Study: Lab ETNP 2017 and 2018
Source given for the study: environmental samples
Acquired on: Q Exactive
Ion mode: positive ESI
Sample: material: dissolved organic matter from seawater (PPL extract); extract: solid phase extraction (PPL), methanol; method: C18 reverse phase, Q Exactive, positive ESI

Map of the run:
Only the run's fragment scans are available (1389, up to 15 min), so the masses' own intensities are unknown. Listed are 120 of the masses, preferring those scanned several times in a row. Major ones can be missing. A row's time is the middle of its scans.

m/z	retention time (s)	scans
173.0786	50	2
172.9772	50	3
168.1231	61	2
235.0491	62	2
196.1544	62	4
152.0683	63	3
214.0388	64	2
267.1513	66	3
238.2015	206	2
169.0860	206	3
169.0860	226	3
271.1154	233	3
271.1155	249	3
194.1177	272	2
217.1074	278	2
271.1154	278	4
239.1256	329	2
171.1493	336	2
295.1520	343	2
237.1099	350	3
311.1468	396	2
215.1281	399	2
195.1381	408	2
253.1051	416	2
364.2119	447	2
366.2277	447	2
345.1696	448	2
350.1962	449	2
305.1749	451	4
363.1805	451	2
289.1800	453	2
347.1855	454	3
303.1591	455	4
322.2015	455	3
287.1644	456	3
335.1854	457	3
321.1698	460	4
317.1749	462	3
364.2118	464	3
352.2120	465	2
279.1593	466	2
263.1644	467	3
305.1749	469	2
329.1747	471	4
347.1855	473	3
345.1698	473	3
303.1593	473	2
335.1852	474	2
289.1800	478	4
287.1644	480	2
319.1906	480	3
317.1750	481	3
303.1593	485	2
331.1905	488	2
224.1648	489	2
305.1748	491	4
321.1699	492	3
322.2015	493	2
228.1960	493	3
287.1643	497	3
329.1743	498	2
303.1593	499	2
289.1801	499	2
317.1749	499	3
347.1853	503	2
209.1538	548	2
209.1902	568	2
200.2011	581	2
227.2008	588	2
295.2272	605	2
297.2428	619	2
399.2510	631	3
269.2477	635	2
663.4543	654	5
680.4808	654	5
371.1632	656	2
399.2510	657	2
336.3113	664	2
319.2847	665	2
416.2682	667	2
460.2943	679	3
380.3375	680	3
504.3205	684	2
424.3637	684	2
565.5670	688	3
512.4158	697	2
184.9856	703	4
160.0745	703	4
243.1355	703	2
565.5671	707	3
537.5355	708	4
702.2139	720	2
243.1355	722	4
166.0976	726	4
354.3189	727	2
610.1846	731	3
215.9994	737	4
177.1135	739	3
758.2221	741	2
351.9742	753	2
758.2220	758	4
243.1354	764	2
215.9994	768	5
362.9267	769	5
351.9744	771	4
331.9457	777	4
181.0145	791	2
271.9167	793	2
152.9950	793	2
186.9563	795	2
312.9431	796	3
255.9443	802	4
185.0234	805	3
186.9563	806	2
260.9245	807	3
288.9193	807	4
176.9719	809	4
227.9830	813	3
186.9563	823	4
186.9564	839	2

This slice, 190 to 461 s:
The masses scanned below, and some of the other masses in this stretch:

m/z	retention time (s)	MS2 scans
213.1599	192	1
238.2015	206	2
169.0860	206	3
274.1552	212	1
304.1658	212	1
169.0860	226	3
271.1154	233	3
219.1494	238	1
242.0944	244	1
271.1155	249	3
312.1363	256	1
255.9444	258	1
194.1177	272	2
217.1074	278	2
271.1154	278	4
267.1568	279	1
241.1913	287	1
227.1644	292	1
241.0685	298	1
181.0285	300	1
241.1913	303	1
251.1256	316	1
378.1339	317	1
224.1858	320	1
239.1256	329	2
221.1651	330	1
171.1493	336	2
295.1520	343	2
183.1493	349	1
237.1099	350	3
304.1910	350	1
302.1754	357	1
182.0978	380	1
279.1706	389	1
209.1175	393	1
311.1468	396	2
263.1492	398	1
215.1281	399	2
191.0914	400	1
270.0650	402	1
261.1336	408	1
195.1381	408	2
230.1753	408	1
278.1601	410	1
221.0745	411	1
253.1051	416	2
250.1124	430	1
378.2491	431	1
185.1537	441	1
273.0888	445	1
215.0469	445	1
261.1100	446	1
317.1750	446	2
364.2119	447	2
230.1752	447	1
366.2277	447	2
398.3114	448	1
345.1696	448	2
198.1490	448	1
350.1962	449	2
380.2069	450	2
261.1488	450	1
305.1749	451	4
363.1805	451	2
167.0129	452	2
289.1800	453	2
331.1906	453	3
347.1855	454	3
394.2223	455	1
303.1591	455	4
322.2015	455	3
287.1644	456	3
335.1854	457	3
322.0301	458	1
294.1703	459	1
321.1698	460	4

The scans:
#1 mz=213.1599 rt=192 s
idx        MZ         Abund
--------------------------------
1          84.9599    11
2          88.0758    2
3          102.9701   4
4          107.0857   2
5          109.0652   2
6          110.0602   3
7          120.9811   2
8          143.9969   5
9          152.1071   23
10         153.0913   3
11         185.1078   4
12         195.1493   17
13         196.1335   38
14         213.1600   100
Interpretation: Ion formula C11H21N2O2+; adduct and structure open.
Peak formulas, by exact mass:
88.0758: C4H10NO+
107.0857: C8H11+
109.0652: C7H9O+
110.0602: C6H8NO+
152.1071: C9H14NO+ (loss of C2H7NO)
153.0913: C9H13O2+ (loss of C2H8N2)
195.1493: C11H19N2O+ (loss of H2O)
196.1335: C11H18NO2+ (loss of NH3)
213.1600: C11H21N2O2+ (precursor)

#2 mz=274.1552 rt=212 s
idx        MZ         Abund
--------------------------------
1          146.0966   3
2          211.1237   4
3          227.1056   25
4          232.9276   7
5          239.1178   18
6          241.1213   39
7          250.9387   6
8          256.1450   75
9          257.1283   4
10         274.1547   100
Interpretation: Ion C15H20N3O2+, likely [M+H]+ of C15H19N3O2; structure open.
Peak formulas, by exact mass:
146.0966: C10H12N+
211.1237: C14H15N2+ (loss of CH5NO2)
227.1056: C13H13N3O+•
239.1178: C15H15N2O+ (loss of H2O + NH3)
241.1213: C14H15N3O+•
256.1450: C15H18N3O+ (loss of H2O)
257.1283: C15H17N2O2+ (loss of NH3)
274.1547: C15H20N3O2+ (precursor)

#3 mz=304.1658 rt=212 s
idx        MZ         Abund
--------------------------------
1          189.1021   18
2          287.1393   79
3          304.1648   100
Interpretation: Ion formula C16H22N3O3+; adduct and structure open.
Peak formulas, by exact mass:
189.1021: C11H13N2O+
287.1393: C16H19N2O3+ (loss of NH3)
304.1648: C16H22N3O3+ (precursor)

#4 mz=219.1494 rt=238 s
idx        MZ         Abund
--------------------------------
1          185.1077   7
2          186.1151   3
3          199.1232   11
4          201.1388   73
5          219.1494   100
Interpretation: Tentatively 9-amino-1,2,3,4,5,6,7,8-octahydroacridin-1-ol, Nc1c2c(nc3c1C(O)CCC3)CCCC2 (C13H18N2O, [M+H]+).
Structure candidates for C13H18N2O [M+H]+, most likely first:
63% 9-amino-1,2,3,4,5,6,7,8-octahydroacridin-1-ol, Nc1c2c(nc3c1C(O)CCC3)CCCC2
37% other
Peak formulas, by exact mass:
185.1077: C12H13N2+
201.1388: C13H17N2+ (loss of H2O)
219.1494: C13H19N2O+ (precursor)

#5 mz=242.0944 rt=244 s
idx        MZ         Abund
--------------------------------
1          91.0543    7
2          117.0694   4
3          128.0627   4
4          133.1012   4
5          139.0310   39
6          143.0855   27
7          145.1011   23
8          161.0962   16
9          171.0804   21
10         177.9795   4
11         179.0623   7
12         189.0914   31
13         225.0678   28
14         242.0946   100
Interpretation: Best ion formula, uncertain: C12H17ClNO2+.
Peak formulas, by exact mass:
91.0543: C7H7+
117.0694: C9H9+
128.0627: C10H8+•
133.1012: C10H13+
139.0310: C8H8Cl+
143.0855: C11H11+
145.1011: C11H13+ (loss of CH4ClNO2)
161.0962: C11H13O+ (loss of CH4ClNO)
179.0623: C11H12Cl+ (loss of CH5NO2)
225.0678: C12H14ClO2+ (loss of NH3)
242.0946: C12H17ClNO2+ (precursor)

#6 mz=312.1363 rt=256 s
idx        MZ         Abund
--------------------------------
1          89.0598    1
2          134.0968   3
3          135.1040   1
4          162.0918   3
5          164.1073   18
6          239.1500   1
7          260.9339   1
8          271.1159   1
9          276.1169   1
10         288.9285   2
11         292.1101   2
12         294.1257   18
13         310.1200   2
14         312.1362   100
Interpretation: Best ion formula, uncertain: C17H23KNO2+. Another ion of the same compound would help confirm this.
Peak formulas, by exact mass:
134.0968: C9H12N+
162.0918: C10H12NO+
164.1073: C10H14NO+
294.1257: C17H21KNO+ (loss of H2O)
312.1362: C17H23KNO2+ (precursor)

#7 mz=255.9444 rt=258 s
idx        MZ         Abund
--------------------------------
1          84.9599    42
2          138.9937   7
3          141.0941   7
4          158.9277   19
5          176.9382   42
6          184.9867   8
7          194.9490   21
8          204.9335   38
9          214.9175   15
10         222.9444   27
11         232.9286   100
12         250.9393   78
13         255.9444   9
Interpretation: Likely inorganic or metal-containing ion.

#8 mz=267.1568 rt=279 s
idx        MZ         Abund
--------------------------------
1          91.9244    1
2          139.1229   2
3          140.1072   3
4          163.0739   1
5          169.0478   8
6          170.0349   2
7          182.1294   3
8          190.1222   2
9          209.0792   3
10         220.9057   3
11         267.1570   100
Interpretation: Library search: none. No formula scored well. By mass alone: 139.1229 C8H15N2+.

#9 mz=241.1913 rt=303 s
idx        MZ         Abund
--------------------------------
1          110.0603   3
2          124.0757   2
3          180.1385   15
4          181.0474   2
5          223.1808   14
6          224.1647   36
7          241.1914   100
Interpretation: Ion formula C13H25N2O2+; adduct and structure open.
Peak formulas, by exact mass:
110.0603: C6H8NO+
124.0757: C7H10NO+
180.1385: C11H18NO+ (loss of C2H7NO)
223.1808: C13H23N2O+ (loss of H2O)
224.1647: C13H22NO2+ (loss of NH3)
241.1914: C13H25N2O2+ (precursor)

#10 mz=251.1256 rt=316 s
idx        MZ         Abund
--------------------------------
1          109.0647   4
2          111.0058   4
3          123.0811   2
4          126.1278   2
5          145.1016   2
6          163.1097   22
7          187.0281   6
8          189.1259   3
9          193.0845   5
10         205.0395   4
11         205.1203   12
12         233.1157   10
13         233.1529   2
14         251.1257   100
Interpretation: Ion C12H20NaO4+, likely [M+Na]+ of C12H20O4; structure open.
Peak formulas, by exact mass:
109.0647: C7H9O+
111.0058: C3H4NaO3+
123.0811: C8H11O+
145.1016: C11H13+
163.1097: C9H16NaO+ (loss of C3H4O3)
189.1259: C11H18NaO+ (loss of CH2O3)
193.0845: C9H14NaO3+ (loss of C3H6O)
205.1203: C11H18NaO2+ (loss of CH2O2)
233.1157: C12H18NaO3+ (loss of H2O)
251.1257: C12H20NaO4+ (precursor)

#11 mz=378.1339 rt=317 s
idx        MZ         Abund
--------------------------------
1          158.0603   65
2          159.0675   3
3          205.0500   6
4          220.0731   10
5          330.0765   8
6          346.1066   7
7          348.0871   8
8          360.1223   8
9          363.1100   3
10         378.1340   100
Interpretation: Ion formula C22H20NO5+; adduct and structure open.
Peak formulas, by exact mass:
158.0603: C10H8NO+
205.0500: C11H9O4+
220.0731: C12H12O4+•
330.0765: C20H12NO4+
346.1066: C21H16NO4+ (loss of CH4O)
348.0871: C20H14NO5+ (loss of C2H6)
360.1223: C22H18NO4+ (loss of H2O)
378.1340: C22H20NO5+ (precursor)

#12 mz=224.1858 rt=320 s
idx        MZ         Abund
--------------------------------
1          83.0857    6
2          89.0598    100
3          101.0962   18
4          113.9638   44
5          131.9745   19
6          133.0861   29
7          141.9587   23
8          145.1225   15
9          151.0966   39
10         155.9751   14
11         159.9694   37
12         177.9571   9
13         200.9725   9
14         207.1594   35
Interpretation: Triethylene glycol monobutyl ether, CCCCOCCOCCOCCO; C10H22O4, [M+NH4]+. No standard was run. Class: Organooxygen compounds.
Structure candidates for C10H22O4 [M+NH4]+, most likely first:
98% Triethylene glycol monobutyl ether, CCCCOCCOCCOCCO
2% other
Peak formulas, by exact mass:
83.0857: C6H11+
89.0598: C4H9O2+ (*CCOCCO)
101.0962: C6H13O+ (*CCOCCCC)
145.1225: C8H17O2+ (*CCOCCOCCCC)
151.0966: C6H15O4+ (*OCCOCCOCCO)
207.1594: C10H23O4+ (loss of NH3)

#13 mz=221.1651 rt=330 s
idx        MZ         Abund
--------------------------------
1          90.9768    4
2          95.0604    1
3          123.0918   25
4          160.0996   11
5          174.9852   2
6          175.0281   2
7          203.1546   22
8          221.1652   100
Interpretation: Ion C13H21N2O+, likely [M+H]+ of C13H20N2O; structure open.
Peak formulas, by exact mass:
95.0604: C5H7N2+
123.0918: C7H11N2+ (loss of C6H10O)
160.0996: C10H12N2+•
203.1546: C13H19N2+ (loss of H2O)
221.1652: C13H21N2O+ (precursor)

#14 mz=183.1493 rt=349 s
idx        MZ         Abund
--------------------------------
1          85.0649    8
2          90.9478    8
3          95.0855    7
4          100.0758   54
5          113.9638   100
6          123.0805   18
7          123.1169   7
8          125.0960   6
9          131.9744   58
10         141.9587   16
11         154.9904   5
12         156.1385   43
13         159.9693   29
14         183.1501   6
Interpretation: Ion C10H19N2O+, likely [M+H]+ of C10H18N2O; structure open. Some main peaks are unassigned, so the spectrum may be mixed.

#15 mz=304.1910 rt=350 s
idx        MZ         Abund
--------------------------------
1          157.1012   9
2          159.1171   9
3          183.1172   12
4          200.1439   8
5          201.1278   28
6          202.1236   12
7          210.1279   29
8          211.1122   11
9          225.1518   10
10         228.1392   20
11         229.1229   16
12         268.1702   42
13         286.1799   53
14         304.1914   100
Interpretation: Ion formula C18H26NO3+; adduct and structure open.
Peak formulas, by exact mass:
157.1012: C12H13+
159.1171: C12H15+
183.1172: C14H15+
200.1439: C14H18N+
201.1278: C14H17O+
202.1236: C13H16NO+
210.1279: C15H16N+
211.1122: C15H15O+
225.1518: C16H19N+•
228.1392: C15H18NO+ (loss of C3H8O2)
229.1229: C15H17O2+ (loss of C3H9NO)
268.1702: C18H22NO+ (loss of 2 H2O)
286.1799: C18H24NO2+ (loss of H2O)
304.1914: C18H26NO3+ (precursor)

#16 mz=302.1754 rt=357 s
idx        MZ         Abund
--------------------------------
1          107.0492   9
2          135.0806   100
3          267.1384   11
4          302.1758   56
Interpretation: Ion formula C18H24NO3+; adduct and structure open. Class: Benzene and substituted derivatives.
Peak formulas, by exact mass:
107.0492: C7H7O+
135.0806: C9H11O+
267.1384: C18H19O2+ (loss of H2O + NH3)
302.1758: C18H24NO3+ (precursor)

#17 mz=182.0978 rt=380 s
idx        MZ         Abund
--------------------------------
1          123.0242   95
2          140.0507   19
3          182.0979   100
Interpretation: Ion C10H13FNO+, likely [M+H]+ of C10H12FNO; structure open. Class: Benzene and substituted derivatives.
Peak formulas, by exact mass:
123.0242: C7H4FO+ (loss of C3H9N)
140.0507: C7H7FNO+ (loss of C3H6)
182.0979: C10H13FNO+ (precursor)

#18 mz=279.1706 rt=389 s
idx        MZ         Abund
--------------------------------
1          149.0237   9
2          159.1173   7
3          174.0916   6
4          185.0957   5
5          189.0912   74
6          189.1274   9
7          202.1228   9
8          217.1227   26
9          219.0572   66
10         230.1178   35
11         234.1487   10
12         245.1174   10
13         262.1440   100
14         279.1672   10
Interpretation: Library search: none. No formula scored well. Precursor loses NH3 to 262.1440, CH3NO to 234.1487. By mass alone: 159.1173 C12H15+.

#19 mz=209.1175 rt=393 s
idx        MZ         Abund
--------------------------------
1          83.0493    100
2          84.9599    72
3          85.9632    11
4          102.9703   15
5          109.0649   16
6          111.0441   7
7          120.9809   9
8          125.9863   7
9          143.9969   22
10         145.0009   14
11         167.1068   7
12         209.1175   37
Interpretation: Ion formula C12H17O3+; adduct and structure open.

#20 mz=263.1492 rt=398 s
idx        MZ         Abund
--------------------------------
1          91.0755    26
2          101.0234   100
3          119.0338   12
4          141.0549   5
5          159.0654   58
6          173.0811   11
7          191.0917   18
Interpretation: Ion formula C12H23O6+; adduct and structure open.
Peak formulas, by exact mass:
91.0755: C4H11O2+
101.0234: C4H5O3+
119.0338: C4H7O4+
141.0549: C7H9O3+
159.0654: C7H11O4+
173.0811: C8H13O4+ (loss of C4H10O2)
191.0917: C8H15O5+ (loss of C4H8O)

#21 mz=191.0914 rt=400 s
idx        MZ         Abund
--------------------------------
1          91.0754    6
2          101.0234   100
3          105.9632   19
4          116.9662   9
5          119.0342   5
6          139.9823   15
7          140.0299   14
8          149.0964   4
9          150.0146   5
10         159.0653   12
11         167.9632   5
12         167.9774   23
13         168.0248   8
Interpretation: Ion C8H15O5+, likely [M+H]+ of C8H14O5; structure open.
Structure candidates for C8H14O5 [M+H]+, most likely first:
49% 4-(3-methoxypropoxy)-4-oxobutanoic acid, COCCCOC(=O)CCC(=O)O
7% 4-(2-methoxypropoxy)-4-oxobutanoic acid, COC(C)COC(=O)CCC(=O)O
6% 4-(4-hydroxybutoxy)-4-oxobutanoic acid, O=C(O)CCC(=O)OCCCCO
38% other
Peak formulas, by exact mass:
91.0754: C4H11O2+
101.0234: C4H5O3+ (loss of C4H10O2)
119.0342: C4H7O4+ (loss of C4H8O)
159.0653: C7H11O4+ (loss of CH4O)

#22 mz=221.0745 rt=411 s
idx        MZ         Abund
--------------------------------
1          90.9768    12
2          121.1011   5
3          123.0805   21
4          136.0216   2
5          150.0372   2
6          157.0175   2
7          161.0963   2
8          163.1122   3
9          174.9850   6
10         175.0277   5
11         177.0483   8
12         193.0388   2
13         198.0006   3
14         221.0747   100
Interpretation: Tentatively 2-(4-Morpholinyl)benzothiazole, c1ccc2sc(N3CCOCC3)nc2c1 (C11H12N2OS, [M+H]+). The call may need more than this one scan.
Structure candidates for C11H12N2OS [M+H]+, most likely first:
55% 2-(4-Morpholinyl)benzothiazole, c1ccc2sc(N3CCOCC3)nc2c1
45% other
Peak formulas, by exact mass:
121.1011: C9H13+ (loss of C2N2OS)
123.0805: C8H11O+ (loss of C3H2N2S)
136.0216: C7H6NS+ (loss of C4H7NO)
150.0372: C8H8NS+ (loss of C3H5NO)
161.0963: C11H13O+ (loss of N2S)
177.0483: C9H9N2S+ (loss of C2H4O)
221.0747: C11H13N2OS+ (precursor)

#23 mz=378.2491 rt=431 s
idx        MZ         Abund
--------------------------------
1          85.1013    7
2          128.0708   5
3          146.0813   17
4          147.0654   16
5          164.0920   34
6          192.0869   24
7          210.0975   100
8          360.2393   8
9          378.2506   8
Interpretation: Ion C18H36NO7+, likely [M+H]+ of C18H35NO7; structure open.
Peak formulas, by exact mass:
85.1013: C6H13+
128.0708: C6H10NO2+
146.0813: C6H12NO3+
147.0654: C6H11O4+
164.0920: C6H14NO4+
192.0869: C7H14NO5+
210.0975: C7H16NO6+
360.2393: C18H34NO6+ (loss of H2O)
378.2506: C18H36NO7+ (precursor)

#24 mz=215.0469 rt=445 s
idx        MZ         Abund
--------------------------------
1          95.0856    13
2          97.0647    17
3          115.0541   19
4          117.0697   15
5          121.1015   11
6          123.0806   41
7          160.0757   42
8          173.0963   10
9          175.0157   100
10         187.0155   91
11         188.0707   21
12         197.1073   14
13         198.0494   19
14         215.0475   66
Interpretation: Ion C9H12O4P+, likely [M+H]+ of C9H11O4P; structure open.
Peak formulas, by exact mass:
95.0856: C7H11+
97.0647: C6H9O+
115.0541: C9H7+
117.0697: C9H9+ (loss of H3PO4)
123.0806: C8H11O+ (loss of CHO3P)
175.0157: C6H8O4P+ (loss of C3H4)
187.0155: C7H8O4P+ (loss of C2H4)
215.0475: C9H12O4P+ (precursor)

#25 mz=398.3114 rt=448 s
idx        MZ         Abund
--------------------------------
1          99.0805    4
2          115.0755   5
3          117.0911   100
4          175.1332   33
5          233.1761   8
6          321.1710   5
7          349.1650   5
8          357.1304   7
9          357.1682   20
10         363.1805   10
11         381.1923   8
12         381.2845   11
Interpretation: Ion C19H44NO7+, likely [M+NH4]+ of C19H40O7; structure open. This scan alone may not settle the call.
Structure candidates for C19H40O7 [M+NH4]+, most likely first:
21% COCC(C)OCC(C)OCC(C)OCC(C)OCC(C)OCC(C)O
17% COC(C)COC(C)COC(C)COC(C)COC(C)COC(C)CO
3% COCCCOCCCOCCCOCCCOCCCOCCCO
59% other
Peak formulas, by exact mass:
99.0805: C6H11O+
115.0755: C6H11O2+
117.0911: C6H13O2+
175.1332: C9H19O3+
381.2845: C19H41O7+ (loss of NH3)

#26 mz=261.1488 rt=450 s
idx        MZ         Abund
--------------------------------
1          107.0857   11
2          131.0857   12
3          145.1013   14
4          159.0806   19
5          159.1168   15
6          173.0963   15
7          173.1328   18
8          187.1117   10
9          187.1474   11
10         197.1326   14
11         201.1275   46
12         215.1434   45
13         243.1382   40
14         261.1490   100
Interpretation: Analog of Terrecyclic Acid (C=C1C(=O)CC2C3CCC(C(=O)O)C12CC3(C)C); mass difference +12.0000, +C. (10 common, 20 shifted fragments) That gives C16H20O3 ([M+H]+). The link is tentative.
Peak formulas, by exact mass:
107.0857: C8H11+
131.0857: C10H11+
145.1013: C11H13+
159.0806: C11H11O+
159.1168: C12H15+
173.0963: C12H13O+ (loss of C4H8O2)
173.1328: C13H17+ (loss of C3H4O3)
187.1117: C13H15O+ (loss of C3H6O2)
187.1474: C14H19+ (loss of C2H2O3)
197.1326: C15H17+ (loss of CH2O2 + H2O)
201.1275: C14H17O+ (loss of C2H4O2)
215.1434: C15H19O+ (loss of CH2O2)
243.1382: C16H19O2+ (loss of H2O)
261.1490: C16H21O3+ (precursor)

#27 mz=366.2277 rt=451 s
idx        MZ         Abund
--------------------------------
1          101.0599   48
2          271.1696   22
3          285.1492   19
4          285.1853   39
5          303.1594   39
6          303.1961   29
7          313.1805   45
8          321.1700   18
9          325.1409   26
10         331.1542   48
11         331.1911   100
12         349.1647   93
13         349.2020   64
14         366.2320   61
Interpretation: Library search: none. No formula scored well. Precursor loses NH3 to 349.2020, H2O + NH3 to 331.1911, C2H7N to 321.1700. By mass alone: 101.0599 C5H9O2+.

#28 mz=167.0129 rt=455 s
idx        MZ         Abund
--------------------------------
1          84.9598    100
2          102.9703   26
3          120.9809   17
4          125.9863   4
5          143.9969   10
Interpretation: Likely inorganic or metal-containing ion.

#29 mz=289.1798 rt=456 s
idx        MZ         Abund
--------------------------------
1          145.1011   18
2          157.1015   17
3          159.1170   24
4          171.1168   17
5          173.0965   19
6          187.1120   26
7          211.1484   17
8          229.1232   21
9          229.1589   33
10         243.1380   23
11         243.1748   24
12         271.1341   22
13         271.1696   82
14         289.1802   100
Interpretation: Ion formula C18H25O3+; adduct and structure open.
Peak formulas, by exact mass:
145.1011: C11H13+
157.1015: C12H13+
159.1170: C12H15+
171.1168: C13H15+
173.0965: C12H13O+
187.1120: C13H15O+
211.1484: C16H19+ (loss of C2H6O3)
229.1232: C15H17O2+ (loss of C3H8O)
229.1589: C16H21O+ (loss of C2H4O2)
243.1380: C16H19O2+ (loss of C2H6O)
243.1748: C17H23O+ (loss of CH2O2)
271.1696: C18H23O2+ (loss of H2O)
289.1802: C18H25O3+ (precursor)

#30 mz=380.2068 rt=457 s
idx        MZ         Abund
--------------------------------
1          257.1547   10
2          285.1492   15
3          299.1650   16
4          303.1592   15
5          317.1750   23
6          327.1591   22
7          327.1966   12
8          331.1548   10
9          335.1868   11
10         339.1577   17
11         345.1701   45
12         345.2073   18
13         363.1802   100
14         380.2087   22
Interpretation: Ion formula C20H30NO6+; adduct and structure open.
Peak formulas, by exact mass:
257.1547: C17H21O2+
285.1492: C18H21O3+
299.1650: C19H23O3+
303.1592: C18H23O4+ (loss of C2H7NO2)
317.1750: C19H25O4+ (loss of CH5NO2)
327.1591: C20H23O4+ (loss of 2 H2O + NH3)
331.1548: C19H23O5+
335.1868: C19H27O5+ (loss of CH3NO)
345.1701: C20H25O5+ (loss of H2O + NH3)
363.1802: C20H27O6+ (loss of NH3)
380.2087: C20H30NO6+ (precursor)

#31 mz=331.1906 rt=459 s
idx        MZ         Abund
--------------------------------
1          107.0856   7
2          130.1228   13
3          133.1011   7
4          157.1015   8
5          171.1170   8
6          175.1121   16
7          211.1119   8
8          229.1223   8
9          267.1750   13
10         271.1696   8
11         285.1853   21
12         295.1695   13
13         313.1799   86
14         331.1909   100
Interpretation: Ion C20H27O4+, likely [M+H]+ of C20H26O4; structure open.
Structure candidates for C20H26O4 [M+H]+, most likely first:
26% Sarcostolide C, CC1=CC(=O)CC2=CC(OC2=O)C(C(C)C)CC(=O)C(C)=CCC1
9% CC1=CC(=O)CC(C)CC2OC(=O)C(C)=C3C(=O)CC(C)(CC1)C32
5% sarcophelegan D, CC1=CC=C(C(C)C)CCC2=CCCC(C)(OC2=O)C(=O)CC1=O
60% other
Peak formulas, by exact mass:
107.0856: C8H11+
133.1011: C10H13+
157.1015: C12H13+
171.1170: C13H15+
175.1121: C12H15O+
211.1119: C15H15O+
229.1223: C15H17O2+
267.1750: C19H23O+ (loss of CH2O2 + H2O)
271.1696: C18H23O2+ (loss of C2H4O2)
285.1853: C19H25O2+ (loss of CH2O2)
295.1695: C20H23O2+ (loss of 2 H2O)
313.1799: C20H25O3+ (loss of H2O)
331.1909: C20H27O4+ (precursor)

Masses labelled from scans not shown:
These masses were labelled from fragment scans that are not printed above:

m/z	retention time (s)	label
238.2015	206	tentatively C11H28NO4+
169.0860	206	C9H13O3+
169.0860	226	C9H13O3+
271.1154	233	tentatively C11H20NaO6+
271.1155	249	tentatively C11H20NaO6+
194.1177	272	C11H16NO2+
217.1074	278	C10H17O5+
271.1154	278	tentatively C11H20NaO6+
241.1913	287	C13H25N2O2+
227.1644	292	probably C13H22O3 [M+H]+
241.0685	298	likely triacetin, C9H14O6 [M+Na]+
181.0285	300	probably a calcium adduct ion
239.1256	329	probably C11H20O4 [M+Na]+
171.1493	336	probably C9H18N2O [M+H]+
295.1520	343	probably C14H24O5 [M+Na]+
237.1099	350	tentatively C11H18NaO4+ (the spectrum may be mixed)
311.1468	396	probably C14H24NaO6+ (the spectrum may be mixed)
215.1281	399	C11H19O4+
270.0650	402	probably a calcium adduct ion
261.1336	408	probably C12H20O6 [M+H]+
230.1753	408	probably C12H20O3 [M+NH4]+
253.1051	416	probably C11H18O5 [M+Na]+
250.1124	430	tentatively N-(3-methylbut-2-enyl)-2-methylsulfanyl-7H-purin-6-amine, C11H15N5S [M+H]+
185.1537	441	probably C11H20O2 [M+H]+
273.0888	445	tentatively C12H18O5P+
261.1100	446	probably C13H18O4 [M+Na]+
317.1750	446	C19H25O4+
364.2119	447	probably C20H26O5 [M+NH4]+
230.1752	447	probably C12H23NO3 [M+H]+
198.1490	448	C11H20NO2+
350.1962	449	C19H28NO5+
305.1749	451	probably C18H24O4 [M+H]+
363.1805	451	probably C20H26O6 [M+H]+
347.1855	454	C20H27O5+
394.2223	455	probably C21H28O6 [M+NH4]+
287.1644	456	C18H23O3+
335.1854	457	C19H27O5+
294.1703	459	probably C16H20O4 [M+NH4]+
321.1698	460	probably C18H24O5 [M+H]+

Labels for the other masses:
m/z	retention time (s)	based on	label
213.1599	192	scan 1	C11H21N2O2+
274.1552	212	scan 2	probably C15H19N3O2 [M+H]+
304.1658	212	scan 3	C16H22N3O3+
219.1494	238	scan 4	tentatively 9-amino-1,2,3,4,5,6,7,8-octahydroacridin-1-ol, C13H18N2O [M+H]+
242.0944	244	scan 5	tentatively C12H17ClNO2+
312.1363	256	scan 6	tentatively C17H23KNO2+
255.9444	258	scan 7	probably an inorganic or metal-containing ion
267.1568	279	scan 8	not assigned
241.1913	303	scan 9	C13H25N2O2+
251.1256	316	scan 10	probably C12H20O4 [M+Na]+
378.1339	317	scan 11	C22H20NO5+
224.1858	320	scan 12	Triethylene glycol monobutyl ether, C10H22O4 [M+NH4]+, usually a lab contaminant
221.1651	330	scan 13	probably C13H20N2O [M+H]+
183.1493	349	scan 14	probably C10H18N2O [M+H]+ (the spectrum may be mixed)
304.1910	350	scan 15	C18H26NO3+
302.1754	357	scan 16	C18H24NO3+
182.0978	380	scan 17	probably C10H12FNO [M+H]+
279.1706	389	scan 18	not assigned
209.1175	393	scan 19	probably C12H17O3+
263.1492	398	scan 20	C12H23O6+
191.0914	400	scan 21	probably C8H14O5 [M+H]+
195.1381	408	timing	probably [M+H-H2O]+ of the molecule that gives 230.1753 (C12H20O3)
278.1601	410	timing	probably [M+NH4]+ of the molecule that gives 261.1336 (C12H20O6)
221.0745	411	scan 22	tentatively 2-(4-Morpholinyl)benzothiazole, C11H12N2OS [M+H]+, usually a lab contaminant
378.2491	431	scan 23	probably C18H35NO7 [M+H]+
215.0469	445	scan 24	probably C9H11O4P [M+H]+
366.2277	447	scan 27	not assigned
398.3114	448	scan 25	probably C19H40O7 [M+NH4]+
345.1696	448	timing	probably [M+H-H2O]+ of the molecule that gives 363.1805 (C20H26O6)
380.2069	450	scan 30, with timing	probably [M+NH4]+ of the molecule that gives 363.1805 (C20H26O6)
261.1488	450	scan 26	probably C16H20O3 [M+H]+
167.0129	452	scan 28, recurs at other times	probably an inorganic or metal-containing ion (perhaps background, or a peak's tail)
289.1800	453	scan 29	C18H25O3+
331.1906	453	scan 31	probably C20H26O4 [M+H]+
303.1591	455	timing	probably [M+H-H2O]+ of the molecule that gives 321.1698 (C18H24O5)
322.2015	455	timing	probably [M+NH4]+ of the molecule that gives 305.1749 (C18H24O4)
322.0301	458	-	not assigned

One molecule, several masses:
- At 408 s, 2 masses probably come from one molecule, C12H20O6: 261.1336 [M+H]+ and 278.1601 [M+NH4]+.
- At 408 s, 2 masses probably come from one molecule, C12H20O3: 230.1753 [M+NH4]+ and 195.1381 [M+H-H2O]+.
- At 451 s, 2 masses probably come from one molecule, C18H24O4: 305.1749 [M+H]+ and 322.2015 [M+NH4]+.
- At 451 s, 3 masses probably come from one molecule, C20H26O6: 363.1805 [M+H]+, 380.2069 [M+NH4]+ and 345.1696 [M+H-H2O]+.
- At 460 s, 2 masses probably come from one molecule, C18H24O5: 321.1698 [M+H]+ and 303.1591 [M+H-H2O]+.